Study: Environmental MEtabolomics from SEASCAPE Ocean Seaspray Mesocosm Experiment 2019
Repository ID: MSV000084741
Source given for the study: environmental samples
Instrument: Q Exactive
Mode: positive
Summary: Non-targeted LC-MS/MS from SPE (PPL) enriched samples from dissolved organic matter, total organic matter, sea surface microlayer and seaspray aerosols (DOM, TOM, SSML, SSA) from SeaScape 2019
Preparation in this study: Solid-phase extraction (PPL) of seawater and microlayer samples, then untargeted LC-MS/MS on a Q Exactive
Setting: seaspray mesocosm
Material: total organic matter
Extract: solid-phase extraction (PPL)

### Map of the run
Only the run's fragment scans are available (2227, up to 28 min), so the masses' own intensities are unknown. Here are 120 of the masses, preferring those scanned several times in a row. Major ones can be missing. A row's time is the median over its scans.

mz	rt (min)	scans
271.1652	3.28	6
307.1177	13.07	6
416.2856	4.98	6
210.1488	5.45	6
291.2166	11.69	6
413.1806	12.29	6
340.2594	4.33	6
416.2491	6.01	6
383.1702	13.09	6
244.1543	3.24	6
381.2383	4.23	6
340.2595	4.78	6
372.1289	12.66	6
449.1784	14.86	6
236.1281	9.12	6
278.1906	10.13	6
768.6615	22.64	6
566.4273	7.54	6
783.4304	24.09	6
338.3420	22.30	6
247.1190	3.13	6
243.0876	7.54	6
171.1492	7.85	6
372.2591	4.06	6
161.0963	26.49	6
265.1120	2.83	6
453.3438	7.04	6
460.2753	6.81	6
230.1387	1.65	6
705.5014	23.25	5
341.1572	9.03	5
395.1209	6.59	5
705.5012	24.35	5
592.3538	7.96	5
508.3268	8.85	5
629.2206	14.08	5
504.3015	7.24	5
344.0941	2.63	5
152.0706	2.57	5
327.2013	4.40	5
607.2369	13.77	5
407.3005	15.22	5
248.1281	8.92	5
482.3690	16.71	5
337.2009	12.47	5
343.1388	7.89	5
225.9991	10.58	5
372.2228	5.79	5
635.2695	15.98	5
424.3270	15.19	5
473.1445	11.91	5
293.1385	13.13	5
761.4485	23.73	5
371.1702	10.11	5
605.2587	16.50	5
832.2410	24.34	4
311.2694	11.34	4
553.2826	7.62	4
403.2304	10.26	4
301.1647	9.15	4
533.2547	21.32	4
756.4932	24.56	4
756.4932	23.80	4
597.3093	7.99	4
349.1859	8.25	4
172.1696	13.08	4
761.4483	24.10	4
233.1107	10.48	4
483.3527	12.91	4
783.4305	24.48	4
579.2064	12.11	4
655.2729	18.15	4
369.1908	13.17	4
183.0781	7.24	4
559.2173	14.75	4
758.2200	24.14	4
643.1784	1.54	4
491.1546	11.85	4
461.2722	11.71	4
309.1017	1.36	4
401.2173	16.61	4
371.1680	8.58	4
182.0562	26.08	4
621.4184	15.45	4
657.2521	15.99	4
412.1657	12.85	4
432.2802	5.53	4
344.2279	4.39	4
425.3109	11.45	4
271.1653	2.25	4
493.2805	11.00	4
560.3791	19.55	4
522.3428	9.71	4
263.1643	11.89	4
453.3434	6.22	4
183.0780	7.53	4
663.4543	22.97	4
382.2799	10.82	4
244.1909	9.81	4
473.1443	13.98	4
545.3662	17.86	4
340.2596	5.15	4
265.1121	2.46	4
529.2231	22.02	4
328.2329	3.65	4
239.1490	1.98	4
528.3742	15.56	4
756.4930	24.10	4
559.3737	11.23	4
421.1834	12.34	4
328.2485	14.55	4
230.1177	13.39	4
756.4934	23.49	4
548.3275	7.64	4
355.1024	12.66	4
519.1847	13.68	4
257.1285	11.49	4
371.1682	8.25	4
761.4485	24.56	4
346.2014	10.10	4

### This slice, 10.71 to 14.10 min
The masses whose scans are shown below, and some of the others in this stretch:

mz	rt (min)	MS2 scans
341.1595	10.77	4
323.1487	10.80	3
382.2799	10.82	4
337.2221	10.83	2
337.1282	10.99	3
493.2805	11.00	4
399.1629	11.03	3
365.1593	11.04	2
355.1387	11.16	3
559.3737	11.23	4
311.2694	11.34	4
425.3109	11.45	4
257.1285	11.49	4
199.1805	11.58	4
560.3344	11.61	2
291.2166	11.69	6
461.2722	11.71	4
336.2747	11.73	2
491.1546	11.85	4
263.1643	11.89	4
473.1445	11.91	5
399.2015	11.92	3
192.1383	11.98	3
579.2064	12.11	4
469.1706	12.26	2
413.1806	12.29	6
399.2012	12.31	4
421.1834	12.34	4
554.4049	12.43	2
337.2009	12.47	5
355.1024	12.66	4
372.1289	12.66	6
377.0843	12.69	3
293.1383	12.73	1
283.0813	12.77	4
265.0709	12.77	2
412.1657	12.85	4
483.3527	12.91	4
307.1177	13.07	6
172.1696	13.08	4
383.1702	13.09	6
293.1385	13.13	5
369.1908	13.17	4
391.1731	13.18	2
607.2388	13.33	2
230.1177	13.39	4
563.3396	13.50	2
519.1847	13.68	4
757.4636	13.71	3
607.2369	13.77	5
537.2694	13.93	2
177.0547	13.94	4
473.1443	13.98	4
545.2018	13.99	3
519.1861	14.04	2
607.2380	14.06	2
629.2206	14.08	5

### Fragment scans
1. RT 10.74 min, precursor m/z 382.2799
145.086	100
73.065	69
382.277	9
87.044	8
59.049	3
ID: Likely formula C18H36O7 ([M+NH4]+, ion C18H40NO7+).
Annotated peaks:
382.277: C18H40NO7+ precursor
145.086: C7H13O3+
87.044: C4H7O2+
73.065: C4H9O+

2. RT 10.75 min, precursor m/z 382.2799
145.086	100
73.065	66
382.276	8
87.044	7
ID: Likely formula C18H36O7 ([M+NH4]+, ion C18H40NO7+).
Annotated peaks:
382.276: C18H40NO7+ precursor
145.086: C7H13O3+
87.044: C4H7O2+
73.065: C4H9O+

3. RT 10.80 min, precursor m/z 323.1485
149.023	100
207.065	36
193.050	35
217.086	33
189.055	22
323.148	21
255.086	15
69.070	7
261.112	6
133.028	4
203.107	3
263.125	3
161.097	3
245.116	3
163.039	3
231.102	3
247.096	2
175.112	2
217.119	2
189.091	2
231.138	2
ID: Likely formula C17H22O6 ([M+H]+, ion C17H23O6+). Likely class: Benzene and substituted derivatives.
Annotated peaks:
323.148: C17H23O6+ precursor
261.112: C15H17O4+ (C2H6O2 lost)
255.086: C12H15O6+ (C5H8 lost)
217.086: C13H13O3+
207.065: C11H11O4+
193.050: C10H9O4+
189.055: C11H9O3+
149.023: C8H5O3+
69.070: C5H9+

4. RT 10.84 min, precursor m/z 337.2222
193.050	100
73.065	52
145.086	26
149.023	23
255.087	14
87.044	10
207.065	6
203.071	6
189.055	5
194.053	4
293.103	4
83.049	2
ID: Composition C16H33O7+; not identified further. This scan alone may not settle the call.

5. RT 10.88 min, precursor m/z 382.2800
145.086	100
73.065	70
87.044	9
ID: Likely formula C18H36O7 ([M+NH4]+, ion C18H40NO7+).
Annotated peaks:
145.086: C7H13O3+
87.044: C4H7O2+
73.065: C4H9O+

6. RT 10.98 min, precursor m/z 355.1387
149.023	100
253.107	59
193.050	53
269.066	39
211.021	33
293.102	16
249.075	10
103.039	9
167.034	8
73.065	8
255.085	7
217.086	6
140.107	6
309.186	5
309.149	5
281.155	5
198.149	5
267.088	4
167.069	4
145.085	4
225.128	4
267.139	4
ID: Likely formula C17H22O8 ([M+H]+, ion C17H23O8+). Likely class: Benzene and substituted derivatives. This scan alone may not settle the call.
Annotated peaks:
293.102: C15H17O6+ (C2H6O2 lost)
269.066: C12H13O7+ (C5H10O lost)
255.085: C12H15O6+
253.107: C13H17O5+
249.075: C13H13O5+
225.128: C16H17O+
217.086: C13H13O3+
193.050: C10H9O4+
167.034: C8H7O4+
149.023: C8H5O3+
145.085: C7H13O3+
103.039: C4H7O3+
73.065: C4H9O+

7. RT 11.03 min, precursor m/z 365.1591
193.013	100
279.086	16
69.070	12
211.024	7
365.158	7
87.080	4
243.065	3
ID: Ion formula probably C19H25O7+.
Annotated peaks:
365.158: C19H25O7+ precursor
279.086: C14H15O6+ (C5H10O lost)
211.024: C9H7O6+
193.013: C9H5O5+
69.070: C5H9+

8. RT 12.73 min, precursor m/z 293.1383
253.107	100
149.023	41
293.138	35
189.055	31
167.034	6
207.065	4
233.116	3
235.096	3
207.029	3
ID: Ion formula probably C16H21O5+.
Annotated peaks:
293.138: C16H21O5+ precursor
253.107: C13H17O5+ (C3H4 lost)
207.065: C11H11O4+ (C5H10O lost)
189.055: C11H9O3+
167.034: C8H7O4+
149.023: C8H5O3+

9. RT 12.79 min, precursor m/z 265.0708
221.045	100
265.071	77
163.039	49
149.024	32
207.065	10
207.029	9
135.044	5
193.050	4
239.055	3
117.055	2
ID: Composition C13H13O6+; not identified further.
Annotated peaks:
265.071: C13H13O6+ precursor
221.045: C11H9O5+ (C2H4O lost)
207.065: C11H11O4+ (C2H2O2 lost)
207.029: C10H7O5+ (C3H6O lost)
163.039: C9H7O3+
149.024: C8H5O3+
135.044: C8H7O2+

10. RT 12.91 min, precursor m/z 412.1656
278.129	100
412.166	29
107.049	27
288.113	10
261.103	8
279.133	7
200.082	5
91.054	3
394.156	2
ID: C25H21N3O3, seen as [M+H]+. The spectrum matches Coelenteramide, OC(Cc1ccc(O)cc1)=Nc1ncc(-c2ccc(O)cc2)nc1Cc1ccccc1 (MSI level 2). Compound class: Benzenoids / Benzene and substituted derivatives.
Annotated peaks:
412.166: C25H22N3O3+ precursor
394.156: C25H20N3O2+ (H2O lost)
288.113: C18H14N3O+
278.129: C17H16N3O+
261.103: C17H13N2O+ from *c1ncc(-c2ccc(O)cc2)nc1Cc1ccccc1
200.082: C11H10N3O+
107.049: C7H7O+ hydroxybenzyl
91.054: C7H7+ benzyl/tropylium

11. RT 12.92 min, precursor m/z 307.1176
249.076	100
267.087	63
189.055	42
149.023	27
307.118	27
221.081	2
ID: Ion formula probably C16H19O6+.
Annotated peaks:
307.118: C16H19O6+ precursor
267.087: C13H15O6+ (C3H4 lost)
249.076: C13H13O5+ (C3H6O lost)
189.055: C11H9O3+
149.023: C8H5O3+

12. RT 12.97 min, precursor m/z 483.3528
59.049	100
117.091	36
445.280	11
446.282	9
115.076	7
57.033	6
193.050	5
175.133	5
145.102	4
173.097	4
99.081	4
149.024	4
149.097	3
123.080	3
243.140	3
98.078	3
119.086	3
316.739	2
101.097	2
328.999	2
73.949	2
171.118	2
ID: [M+H]+ of C24H50O9. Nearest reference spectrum PPG (8), CC(O)COC(C)COC(C)COC(C)COC(C)COC(C)COC(C)COC(C)CO; the fit is partial, so an isomer is as likely. Compound class: Organooxygen compounds.
Annotated peaks:
175.133: C9H19O3+
117.091: C6H13O2+
115.076: C6H11O2+
101.097: C6H13O+
99.081: C6H11O+
59.049: C3H7O+
57.033: C3H5O+

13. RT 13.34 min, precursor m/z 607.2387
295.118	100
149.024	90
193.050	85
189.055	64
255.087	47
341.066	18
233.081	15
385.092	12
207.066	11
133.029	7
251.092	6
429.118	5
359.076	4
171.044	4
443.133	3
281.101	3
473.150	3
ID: Likely formula C30H38O13 ([M+H]+, ion C30H39O13+). This ion alone may not settle the call.
Annotated peaks:
429.118: C22H21O9+
385.092: C20H17O8+
359.076: C18H15O8+
341.066: C18H13O7+
295.118: C15H19O6+
255.087: C12H15O6+
251.092: C13H15O5+
233.081: C13H13O4+
207.066: C11H11O4+
193.050: C10H9O4+
189.055: C11H9O3+
149.024: C8H5O3+
133.029: C8H5O2+

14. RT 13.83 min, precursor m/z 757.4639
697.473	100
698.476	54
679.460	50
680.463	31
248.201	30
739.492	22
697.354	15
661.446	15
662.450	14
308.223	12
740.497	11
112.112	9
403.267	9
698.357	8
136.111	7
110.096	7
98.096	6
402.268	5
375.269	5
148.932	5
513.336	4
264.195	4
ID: Ion formula probably C42H65N2O10+. This scan alone may not settle the call.

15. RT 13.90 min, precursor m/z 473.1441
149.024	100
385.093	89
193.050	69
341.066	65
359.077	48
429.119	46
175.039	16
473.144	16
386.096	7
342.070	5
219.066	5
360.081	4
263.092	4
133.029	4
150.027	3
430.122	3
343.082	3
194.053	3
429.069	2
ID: [M+H]+ of C24H24O10; a weak lead is O=C1OCCOCCOC(=O)c2cccc(c2)C(=O)OCCOCCOC(=O)c2cccc1c2 or something close to it. Likely class: Carboxylic acids and derivatives.
Annotated peaks:
473.144: C24H25O10+ precursor
429.119: C22H21O9+ (C2H4O lost)
385.093: C20H17O8+ (C4H8O2 lost)
359.077: C18H15O8+
341.066: C18H13O7+
219.066: C12H11O4+
193.050: C10H9O4+
175.039: C10H7O3+
149.024: C8H5O3+

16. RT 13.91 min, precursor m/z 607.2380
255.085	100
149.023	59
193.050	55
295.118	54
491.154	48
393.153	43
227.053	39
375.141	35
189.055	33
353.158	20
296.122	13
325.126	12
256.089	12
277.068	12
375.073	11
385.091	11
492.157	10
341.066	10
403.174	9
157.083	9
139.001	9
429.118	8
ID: Likely formula C28H40O13 ([M+Na]+, ion C28H40NaO13+).
Annotated peaks:
491.154: C22H28NaO11+
403.174: C22H27O7+
393.153: C20H25O8+
375.141: C18H24NaO7+
353.158: C16H26NaO7+
325.126: C14H22NaO7+
295.118: C15H19O6+
277.068: C12H14NaO6+
255.085: C10H16NaO6+
227.053: C8H12NaO6+
193.050: C10H9O4+
189.055: C11H9O3+
157.083: C6H14NaO3+
149.023: C8H5O3+
139.001: C4H4NaO4+

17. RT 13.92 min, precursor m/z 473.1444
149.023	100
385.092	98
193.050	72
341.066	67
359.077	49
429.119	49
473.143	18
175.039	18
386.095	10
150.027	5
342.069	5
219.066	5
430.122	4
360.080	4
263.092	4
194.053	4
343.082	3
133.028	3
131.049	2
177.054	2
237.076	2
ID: [M+H]+ of C24H24O10; a weak lead is O=C1OCCOCCOC(=O)c2cccc(c2)C(=O)OCCOCCOC(=O)c2cccc1c2 or something close to it. Likely class: Carboxylic acids and derivatives.
Annotated peaks:
473.143: C24H25O10+ precursor
429.119: C22H21O9+ (C2H4O lost)
385.092: C20H17O8+ (C4H8O2 lost)
359.077: C18H15O8+
341.066: C18H13O7+
263.092: C14H15O5+
219.066: C12H11O4+
193.050: C10H9O4+
175.039: C10H7O3+
149.023: C8H5O3+

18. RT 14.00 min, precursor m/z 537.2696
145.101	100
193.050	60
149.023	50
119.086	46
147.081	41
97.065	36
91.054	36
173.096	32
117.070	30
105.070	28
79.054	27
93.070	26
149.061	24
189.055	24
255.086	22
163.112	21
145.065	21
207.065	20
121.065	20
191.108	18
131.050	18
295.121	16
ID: Composition C28H41O10+; not identified further.
Annotated peaks:
255.086: C12H15O6+
207.065: C11H11O4+
193.050: C10H9O4+
191.108: C12H15O2+
189.055: C11H9O3+
173.096: C12H13O+
163.112: C11H15O+
149.023: C8H5O3+
147.081: C10H11O+
145.101: C11H13+
145.065: C10H9O+
131.050: C9H7O+
121.065: C8H9O+
119.086: C9H11+
117.070: C9H9+
105.070: C8H9+
97.065: C6H9O+
93.070: C7H9+
91.054: C7H7+
79.054: C6H7+

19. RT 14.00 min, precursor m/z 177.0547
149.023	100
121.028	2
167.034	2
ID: Tentatively Monoethyl phthalate, CCOC(=O)c1ccccc1C(=O)O (C10H10O4, [M+H-H2O]+).
Chance of each structure for C10H10O4 [M+H-H2O]+:
Monoethyl phthalate, CCOC(=O)c1ccccc1C(=O)O (63%)
none of these (37%)
Annotated peaks:
149.023: C8H5O3+ (C2H4 lost)

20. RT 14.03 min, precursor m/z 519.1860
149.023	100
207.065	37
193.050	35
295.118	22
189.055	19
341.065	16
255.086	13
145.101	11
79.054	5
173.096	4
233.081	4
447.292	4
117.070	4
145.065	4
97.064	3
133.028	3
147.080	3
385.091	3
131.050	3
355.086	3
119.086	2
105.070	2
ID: Ion formula probably C26H31O11+.
Annotated peaks:
341.065: C18H13O7+
295.118: C15H19O6+
255.086: C12H15O6+
207.065: C11H11O4+
193.050: C10H9O4+
189.055: C11H9O3+
173.096: C12H13O+
149.023: C8H5O3+
145.101: C11H13+
79.054: C6H7+

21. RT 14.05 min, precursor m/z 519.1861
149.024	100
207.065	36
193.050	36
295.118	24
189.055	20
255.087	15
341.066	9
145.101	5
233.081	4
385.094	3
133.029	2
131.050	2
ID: Ion formula probably C26H31O11+.
Annotated peaks:
341.066: C18H13O7+
295.118: C15H19O6+
255.087: C12H15O6+
233.081: C13H13O4+
207.065: C11H11O4+
193.050: C10H9O4+
189.055: C11H9O3+
149.024: C8H5O3+
145.101: C11H13+

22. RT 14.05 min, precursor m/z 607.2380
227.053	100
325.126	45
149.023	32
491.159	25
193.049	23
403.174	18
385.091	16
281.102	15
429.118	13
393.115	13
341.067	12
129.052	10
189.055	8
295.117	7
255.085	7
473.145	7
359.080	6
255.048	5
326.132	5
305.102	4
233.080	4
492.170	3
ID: Ion formula probably C28H40NaO13+. This scan alone may not settle the call.
Annotated peaks:
403.174: C22H27O7+
393.115: C17H22NaO9+
359.080: C9H20NaO13+
325.126: C14H22NaO7+
305.102: C16H17O6+
295.117: C15H19O6+
281.102: C14H17O6+
255.048: C9H12NaO7+
227.053: C8H12NaO6+
193.049: C10H9O4+
189.055: C11H9O3+
149.023: C8H5O3+
129.052: C4H10NaO3+

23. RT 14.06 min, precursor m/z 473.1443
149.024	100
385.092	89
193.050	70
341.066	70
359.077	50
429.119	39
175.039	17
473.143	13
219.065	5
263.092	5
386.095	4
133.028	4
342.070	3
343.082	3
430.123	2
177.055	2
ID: [M+H]+ of C24H24O10; a weak lead is O=C1OCCOCCOC(=O)c2cccc(c2)C(=O)OCCOCCOC(=O)c2cccc1c2 or something close to it. Likely class: Carboxylic acids and derivatives.
Annotated peaks:
473.143: C24H25O10+ precursor
429.119: C22H21O9+ (C2H4O lost)
385.092: C20H17O8+ (C4H8O2 lost)
359.077: C18H15O8+
341.066: C18H13O7+
263.092: C14H15O5+
219.065: C12H11O4+
193.050: C10H9O4+
175.039: C10H7O3+
149.024: C8H5O3+

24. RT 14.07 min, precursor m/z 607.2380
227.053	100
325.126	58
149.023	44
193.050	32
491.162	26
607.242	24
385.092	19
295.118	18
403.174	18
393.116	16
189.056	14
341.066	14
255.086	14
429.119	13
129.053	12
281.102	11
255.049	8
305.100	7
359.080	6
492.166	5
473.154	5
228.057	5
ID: Ion formula probably C28H40NaO13+. This scan alone may not settle the call.
Annotated peaks:
607.242: C28H40NaO13+ precursor
403.174: C22H27O7+
393.116: C17H22NaO9+
359.080: C9H20NaO13+
325.126: C14H22NaO7+
305.100: C14H18NaO6+
295.118: C15H19O6+
281.102: C14H17O6+
255.086: C12H15O6+
255.049: C11H11O7+
227.053: C8H12NaO6+
193.050: C10H9O4+
149.023: C8H5O3+
129.053: C4H10NaO3+

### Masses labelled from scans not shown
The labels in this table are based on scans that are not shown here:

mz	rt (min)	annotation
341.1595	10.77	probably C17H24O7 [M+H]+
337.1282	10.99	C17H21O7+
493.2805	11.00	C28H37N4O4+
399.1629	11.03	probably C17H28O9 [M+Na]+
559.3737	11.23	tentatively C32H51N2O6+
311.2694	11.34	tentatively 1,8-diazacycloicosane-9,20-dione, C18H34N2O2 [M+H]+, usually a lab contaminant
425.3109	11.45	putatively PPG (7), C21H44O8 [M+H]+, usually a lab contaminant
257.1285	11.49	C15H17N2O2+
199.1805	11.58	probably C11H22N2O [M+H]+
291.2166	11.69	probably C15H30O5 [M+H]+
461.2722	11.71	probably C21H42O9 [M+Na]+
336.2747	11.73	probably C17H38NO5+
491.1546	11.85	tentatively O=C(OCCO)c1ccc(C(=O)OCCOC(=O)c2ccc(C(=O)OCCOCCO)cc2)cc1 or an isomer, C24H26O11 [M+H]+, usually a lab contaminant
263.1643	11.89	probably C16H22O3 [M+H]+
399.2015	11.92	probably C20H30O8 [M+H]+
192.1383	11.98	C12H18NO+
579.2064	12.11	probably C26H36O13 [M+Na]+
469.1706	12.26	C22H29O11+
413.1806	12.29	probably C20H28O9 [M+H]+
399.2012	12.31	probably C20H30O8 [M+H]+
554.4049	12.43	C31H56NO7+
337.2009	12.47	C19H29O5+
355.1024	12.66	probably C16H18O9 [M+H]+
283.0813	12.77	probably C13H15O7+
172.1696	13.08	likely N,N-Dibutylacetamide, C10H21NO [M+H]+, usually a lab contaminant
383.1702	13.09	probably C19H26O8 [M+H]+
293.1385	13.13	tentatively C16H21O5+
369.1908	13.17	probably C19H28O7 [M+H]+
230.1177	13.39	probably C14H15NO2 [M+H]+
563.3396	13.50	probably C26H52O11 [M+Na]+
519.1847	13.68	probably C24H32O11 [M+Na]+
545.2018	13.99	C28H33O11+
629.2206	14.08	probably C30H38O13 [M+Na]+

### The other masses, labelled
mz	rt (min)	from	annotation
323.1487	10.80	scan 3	probably C17H22O6 [M+H]+
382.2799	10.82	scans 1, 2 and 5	probably C18H36O7 [M+NH4]+
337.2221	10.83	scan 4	probably C16H33O7+
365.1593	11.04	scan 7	tentatively C19H25O7+
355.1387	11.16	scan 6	probably C17H22O8 [M+H]+
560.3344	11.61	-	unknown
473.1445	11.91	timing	probably [M+H-H2O]+ of the molecule that gives 491.1546 (C24H26O11), usually a lab contaminant
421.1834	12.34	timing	probably [M+Na]+ of the molecule that gives 399.2012 (C20H30O8)
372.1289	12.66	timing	probably [M+NH4]+ of the molecule that gives 355.1024 (C16H18O9)
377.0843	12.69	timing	probably [M+Na]+ of the molecule that gives 355.1024 (C16H18O9)
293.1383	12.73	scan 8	tentatively C16H21O5+
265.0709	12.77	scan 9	C13H13O6+
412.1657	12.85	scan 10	putatively Coelenteramide, C25H21N3O3 [M+H]+
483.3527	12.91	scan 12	tentatively PPG (8) or an isomer, C24H50O9 [M+H]+, usually a lab contaminant
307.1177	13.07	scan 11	tentatively C16H19O6+
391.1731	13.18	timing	probably [M+Na]+ of the molecule that gives 369.1908 (C19H28O7)
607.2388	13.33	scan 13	probably C30H38O13 [M+H]+
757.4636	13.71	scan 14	tentatively C42H65N2O10+
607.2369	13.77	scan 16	probably C28H40O13 [M+Na]+
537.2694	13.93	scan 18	C28H41O10+
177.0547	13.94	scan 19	tentatively Monoethyl phthalate, C10H10O4 [M+H-H2O]+, usually a lab contaminant
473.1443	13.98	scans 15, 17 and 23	tentatively O=C1OCCOCCOC(=O)c2cccc(c2)C(=O)OCCOCCOC(=O)c2cccc1c2 or an isomer, C24H24O10 [M+H]+, usually a lab contaminant
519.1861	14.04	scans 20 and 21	tentatively C26H31O11+
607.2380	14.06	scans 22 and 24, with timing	tentatively C28H40NaO13+, though it may just be [M+H]+ of the molecule that gives 629.2206 (C30H38O13)

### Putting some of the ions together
- At 11.85 min, 2 masses probably come from one molecule, tentatively O=C(OCCO)c1ccc(C(=O)OCCOC(=O)c2ccc(C(=O)OCCOCCO)cc2)cc1 or an isomer (C24H26O11), usually a lab contaminant: 491.1546 [M+H]+ and 473.1445 [M+H-H2O]+.
- At 12.31 min, 2 masses probably come from one molecule, C20H30O8: 399.2012 [M+H]+ and 421.1834 [M+Na]+.
- At 12.66 min, 3 masses probably come from one molecule, C16H18O9: 355.1024 [M+H]+, 377.0843 [M+Na]+ and 372.1289 [M+NH4]+.
- At 13.17 min, 2 masses probably come from one molecule, C19H28O7: 369.1908 [M+H]+ and 391.1731 [M+Na]+.